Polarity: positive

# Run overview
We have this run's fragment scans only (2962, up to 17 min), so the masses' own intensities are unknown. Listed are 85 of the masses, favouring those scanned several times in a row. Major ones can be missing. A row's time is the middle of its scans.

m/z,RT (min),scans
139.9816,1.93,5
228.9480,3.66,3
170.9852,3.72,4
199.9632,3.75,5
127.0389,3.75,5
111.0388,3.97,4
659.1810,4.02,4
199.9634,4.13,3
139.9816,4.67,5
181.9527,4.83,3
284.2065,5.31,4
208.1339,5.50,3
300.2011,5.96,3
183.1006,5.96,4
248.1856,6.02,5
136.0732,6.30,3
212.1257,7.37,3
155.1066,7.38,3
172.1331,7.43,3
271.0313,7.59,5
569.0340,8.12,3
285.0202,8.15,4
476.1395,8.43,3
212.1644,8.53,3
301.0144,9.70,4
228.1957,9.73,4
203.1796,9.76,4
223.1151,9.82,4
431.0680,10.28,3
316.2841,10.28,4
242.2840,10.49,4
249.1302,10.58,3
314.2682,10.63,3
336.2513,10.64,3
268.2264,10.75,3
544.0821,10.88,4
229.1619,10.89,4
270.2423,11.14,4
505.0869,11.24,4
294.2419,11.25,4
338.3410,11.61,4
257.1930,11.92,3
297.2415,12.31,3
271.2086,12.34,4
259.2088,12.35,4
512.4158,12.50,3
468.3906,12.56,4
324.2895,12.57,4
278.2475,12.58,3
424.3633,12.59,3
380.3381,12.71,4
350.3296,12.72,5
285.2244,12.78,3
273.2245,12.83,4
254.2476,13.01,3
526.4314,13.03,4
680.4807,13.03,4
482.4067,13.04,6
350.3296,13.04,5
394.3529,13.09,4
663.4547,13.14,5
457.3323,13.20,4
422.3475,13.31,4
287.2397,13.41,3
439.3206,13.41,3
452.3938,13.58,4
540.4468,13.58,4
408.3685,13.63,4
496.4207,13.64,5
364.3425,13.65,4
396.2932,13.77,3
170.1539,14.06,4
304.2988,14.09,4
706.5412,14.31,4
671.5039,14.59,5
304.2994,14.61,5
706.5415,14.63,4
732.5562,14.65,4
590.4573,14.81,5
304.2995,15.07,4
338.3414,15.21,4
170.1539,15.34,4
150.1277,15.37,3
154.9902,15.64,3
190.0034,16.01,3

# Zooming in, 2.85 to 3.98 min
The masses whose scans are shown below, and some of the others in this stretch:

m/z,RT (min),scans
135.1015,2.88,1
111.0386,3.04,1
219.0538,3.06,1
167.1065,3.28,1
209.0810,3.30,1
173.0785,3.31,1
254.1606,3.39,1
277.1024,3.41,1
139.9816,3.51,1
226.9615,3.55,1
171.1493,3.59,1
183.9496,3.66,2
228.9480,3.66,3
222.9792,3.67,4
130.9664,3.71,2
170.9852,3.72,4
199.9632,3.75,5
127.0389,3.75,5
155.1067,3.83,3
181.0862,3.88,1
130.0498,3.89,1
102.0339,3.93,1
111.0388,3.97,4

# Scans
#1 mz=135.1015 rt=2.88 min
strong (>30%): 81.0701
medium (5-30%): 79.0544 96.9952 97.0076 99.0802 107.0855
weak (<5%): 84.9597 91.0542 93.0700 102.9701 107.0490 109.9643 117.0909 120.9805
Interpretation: C6H15O3+; most likely C6H14O3 as [M+H]+. No structure assigned. (p = 1.00).
Chance of each structure for C6H14O3 [M+H]+:
1,2,6-Hexanetriol, OCCCCC(O)CO (35%)
3-methylpentane-1,2,4-triol, CC(O)C(C)C(O)CO (5%)
hexane-1,2,4-triol, CCC(O)CC(O)CO (5%)
Trimethylolpropane, CCC(CO)(CO)CO (5%)
something else (50%)
Annotated peaks:
99.0802: C6H11O+ (loss of 2 H2O)
81.0701: C6H9+ (loss of 3 H2O)

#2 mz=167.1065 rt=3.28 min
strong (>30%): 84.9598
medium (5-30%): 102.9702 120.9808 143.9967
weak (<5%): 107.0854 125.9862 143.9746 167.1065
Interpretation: Best ion formula, uncertain: C10H15O2+. Some main peaks are unassigned, so the spectrum may be mixed.

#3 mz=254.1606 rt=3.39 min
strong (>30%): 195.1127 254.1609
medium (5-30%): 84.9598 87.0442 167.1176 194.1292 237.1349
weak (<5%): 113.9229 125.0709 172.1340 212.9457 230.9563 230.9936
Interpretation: C11H20N5O2+; most likely C11H19N5O2 as [M+H]+. No structure assigned. (p = 0.96).
Chance of each structure for C11H19N5O2 [M+H]+:
Verpacamide A, NC(N)=NCCCC1NC(=O)C2CCCN2C1=O (35%)
something else (65%)
Annotated peaks:
254.1609: C11H20N5O2+ (precursor)
237.1349: C11H17N4O2+ (loss of NH3)
195.1127: C10H15N2O2+ (loss of CH5N3)
194.1292: C10H16N3O+ (loss of CH4N2O)
167.1176: C9H15N2O+ (loss of C2H5N3O)
87.0442: C4H7O2+ (loss of C7H13N5)

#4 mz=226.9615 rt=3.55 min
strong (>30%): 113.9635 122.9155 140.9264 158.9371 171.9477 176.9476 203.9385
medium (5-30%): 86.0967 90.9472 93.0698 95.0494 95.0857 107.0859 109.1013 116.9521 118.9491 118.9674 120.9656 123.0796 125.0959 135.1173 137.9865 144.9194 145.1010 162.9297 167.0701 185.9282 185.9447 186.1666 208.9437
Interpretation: Unknown.

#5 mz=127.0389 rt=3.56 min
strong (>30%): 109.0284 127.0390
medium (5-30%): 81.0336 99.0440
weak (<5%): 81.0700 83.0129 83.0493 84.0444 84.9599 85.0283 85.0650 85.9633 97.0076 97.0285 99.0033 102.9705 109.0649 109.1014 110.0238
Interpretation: Ion formula C6H7O3+; adduct and structure open. (p = 1.00).
Annotated peaks:
127.0390: C6H7O3+ (precursor)
109.0284: C6H5O2+ (loss of H2O)
99.0440: C5H7O2+ (loss of CO)
97.0285: C5H5O2+ (loss of CH2O)
85.0283: C4H5O2+ (loss of C2H2O)
83.0493: C5H7O+ (loss of CO2)
81.0336: C5H5O+ (loss of CH2O2)

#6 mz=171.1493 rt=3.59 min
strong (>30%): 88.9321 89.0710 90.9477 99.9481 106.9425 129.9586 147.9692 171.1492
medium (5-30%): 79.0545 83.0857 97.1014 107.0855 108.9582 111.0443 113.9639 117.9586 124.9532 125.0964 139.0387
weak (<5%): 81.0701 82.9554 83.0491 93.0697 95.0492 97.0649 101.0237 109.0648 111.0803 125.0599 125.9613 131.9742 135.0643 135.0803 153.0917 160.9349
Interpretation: Best ion formula, uncertain: C9H19N2O+. This spectrum alone may not be enough to confirm it. Some main peaks are unassigned, so the spectrum may be mixed.

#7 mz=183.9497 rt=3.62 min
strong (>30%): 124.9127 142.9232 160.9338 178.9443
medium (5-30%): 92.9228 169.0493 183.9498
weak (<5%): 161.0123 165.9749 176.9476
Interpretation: Reads as inorganic or metal-containing ion. (p = 0.80)

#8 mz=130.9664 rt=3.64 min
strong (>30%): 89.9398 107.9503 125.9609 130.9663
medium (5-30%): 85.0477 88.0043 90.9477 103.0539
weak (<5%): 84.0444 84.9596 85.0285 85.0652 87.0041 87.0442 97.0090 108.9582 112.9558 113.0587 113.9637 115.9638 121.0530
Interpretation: Reads as inorganic or metal-containing ion. (p = 0.80)

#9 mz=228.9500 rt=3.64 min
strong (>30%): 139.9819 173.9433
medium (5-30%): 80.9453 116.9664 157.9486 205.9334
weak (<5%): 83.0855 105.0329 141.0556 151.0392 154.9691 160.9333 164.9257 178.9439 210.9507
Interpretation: Reads as inorganic or metal-containing ion. (p = 0.80)

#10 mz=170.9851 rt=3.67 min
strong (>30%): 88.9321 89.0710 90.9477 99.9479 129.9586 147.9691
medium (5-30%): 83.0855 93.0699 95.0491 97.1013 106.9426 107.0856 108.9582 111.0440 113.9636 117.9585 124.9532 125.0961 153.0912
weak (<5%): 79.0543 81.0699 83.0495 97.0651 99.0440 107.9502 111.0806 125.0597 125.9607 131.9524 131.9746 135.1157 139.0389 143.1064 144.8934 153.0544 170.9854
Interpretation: Likely iron adduct ion: FeC4H7N2O2+. (p = 0.96)

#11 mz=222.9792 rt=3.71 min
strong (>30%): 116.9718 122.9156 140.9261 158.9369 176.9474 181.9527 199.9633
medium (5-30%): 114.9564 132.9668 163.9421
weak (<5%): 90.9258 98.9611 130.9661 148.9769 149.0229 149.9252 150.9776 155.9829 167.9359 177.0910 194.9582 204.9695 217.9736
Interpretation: Reads as inorganic or metal-containing ion. (p = 0.80)

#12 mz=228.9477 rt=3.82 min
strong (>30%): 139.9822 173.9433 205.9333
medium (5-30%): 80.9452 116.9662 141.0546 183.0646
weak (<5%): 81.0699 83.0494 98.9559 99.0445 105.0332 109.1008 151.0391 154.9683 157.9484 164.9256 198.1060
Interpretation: Reads as inorganic or metal-containing ion. (p = 0.80)

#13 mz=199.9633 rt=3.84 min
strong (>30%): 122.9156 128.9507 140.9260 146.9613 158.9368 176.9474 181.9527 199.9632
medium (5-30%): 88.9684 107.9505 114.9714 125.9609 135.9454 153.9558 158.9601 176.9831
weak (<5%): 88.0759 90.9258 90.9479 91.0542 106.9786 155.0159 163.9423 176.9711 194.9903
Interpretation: Reads as inorganic or metal-containing ion. (p = 0.80)

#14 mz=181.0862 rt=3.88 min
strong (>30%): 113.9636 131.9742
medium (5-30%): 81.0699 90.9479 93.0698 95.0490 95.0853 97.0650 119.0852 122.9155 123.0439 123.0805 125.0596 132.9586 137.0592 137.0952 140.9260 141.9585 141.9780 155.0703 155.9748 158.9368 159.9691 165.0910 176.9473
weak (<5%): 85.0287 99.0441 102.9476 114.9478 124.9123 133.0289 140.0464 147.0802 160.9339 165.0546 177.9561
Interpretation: Best ion formula, uncertain: C10H13O3+. Some main peaks are unassigned, so the spectrum may be mixed.

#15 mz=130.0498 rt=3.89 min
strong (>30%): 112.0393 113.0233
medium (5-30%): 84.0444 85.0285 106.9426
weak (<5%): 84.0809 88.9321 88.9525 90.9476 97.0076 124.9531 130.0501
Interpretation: Ion formula C5H8NO3+; adduct and structure open. (p = 0.99).
Annotated peaks:
130.0501: C5H8NO3+ (precursor)
113.0233: C5H5O3+ (loss of NH3)
112.0393: C5H6NO2+ (loss of H2O)
85.0285: C4H5O2+ (loss of CH3NO)
84.0444: C4H6NO+ (loss of CH2O2)

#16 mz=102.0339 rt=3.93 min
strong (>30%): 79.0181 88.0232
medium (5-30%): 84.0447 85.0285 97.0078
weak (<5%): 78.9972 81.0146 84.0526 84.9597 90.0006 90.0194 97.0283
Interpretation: No confident match or formula.

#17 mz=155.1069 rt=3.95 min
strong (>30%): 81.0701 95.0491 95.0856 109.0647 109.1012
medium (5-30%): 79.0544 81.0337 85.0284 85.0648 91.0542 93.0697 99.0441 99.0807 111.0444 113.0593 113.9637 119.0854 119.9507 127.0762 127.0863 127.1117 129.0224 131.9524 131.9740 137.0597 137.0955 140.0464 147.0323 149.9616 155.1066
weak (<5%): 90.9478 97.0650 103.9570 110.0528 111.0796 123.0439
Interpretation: C9H15O2+; most likely C9H14O2 as [M+H]+. No structure assigned. (p = 0.99).
Chance of each structure for C9H14O2 [M+H]+:
2-nonen-4-olide, CCCCCC1C=CC(=O)O1 (30%)
something else (70%)
Annotated peaks:
155.1066: C9H15O2+ (precursor)
137.0955: C9H13O+ (loss of H2O)
127.1117: C8H15O+ (loss of CO)
127.0762: C7H11O2+ (loss of C2H4)
119.0854: C9H11+ (loss of 2 H2O)
113.0593: C6H9O2+ (loss of C3H6)
111.0444: C6H7O2+ (loss of C3H8)
109.1012: C8H13+ (loss of CH2O2)
109.0647: C7H9O+ (loss of C2H6O)
99.0807: C6H11O+ (loss of C3H4O)
99.0441: C5H7O2+ (loss of C4H8)
97.0650: C6H9O+ (loss of C3H6O)
95.0856: C7H11+ (loss of C2H4O2)
95.0491: C6H7O+ (loss of C3H8O)
93.0697: C7H9+ (loss of C2H6O2)
91.0542: C7H7+
85.0648: C5H9O+ (loss of C4H6O)
85.0284: C4H5O2+ (loss of C5H10)
81.0701: C6H9+ (loss of C3H6O2)
81.0337: C5H5O+ (loss of C4H10O)
79.0544: C6H7+ (loss of C3H8O2)

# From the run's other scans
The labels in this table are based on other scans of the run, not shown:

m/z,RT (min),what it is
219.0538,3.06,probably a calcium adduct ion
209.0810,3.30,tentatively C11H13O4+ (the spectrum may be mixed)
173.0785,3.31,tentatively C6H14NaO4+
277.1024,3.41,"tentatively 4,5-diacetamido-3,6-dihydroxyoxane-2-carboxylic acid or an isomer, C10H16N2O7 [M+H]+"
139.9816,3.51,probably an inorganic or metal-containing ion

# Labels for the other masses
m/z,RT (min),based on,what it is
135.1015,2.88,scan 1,probably C6H14O3 [M+H]+
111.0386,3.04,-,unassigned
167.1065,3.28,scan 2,tentatively C10H15O2+ (the spectrum may be mixed)
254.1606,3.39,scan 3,probably C11H19N5O2 [M+H]+
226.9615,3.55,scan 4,unassigned
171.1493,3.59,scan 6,tentatively C9H19N2O+ (the spectrum may be mixed)
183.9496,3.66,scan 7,probably an inorganic or metal-containing ion
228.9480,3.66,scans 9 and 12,probably an inorganic or metal-containing ion
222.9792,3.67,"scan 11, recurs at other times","probably an inorganic or metal-containing ion (perhaps background, or a peak's tail)"
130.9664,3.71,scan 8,probably an inorganic or metal-containing ion
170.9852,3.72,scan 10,probably an iron adduct ion
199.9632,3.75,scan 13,probably an inorganic or metal-containing ion
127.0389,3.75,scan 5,C6H7O3+
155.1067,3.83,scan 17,probably C9H14O2 [M+H]+
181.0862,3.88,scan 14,tentatively C10H13O3+ (the spectrum may be mixed)
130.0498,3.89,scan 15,C5H8NO3+
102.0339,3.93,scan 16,unassigned
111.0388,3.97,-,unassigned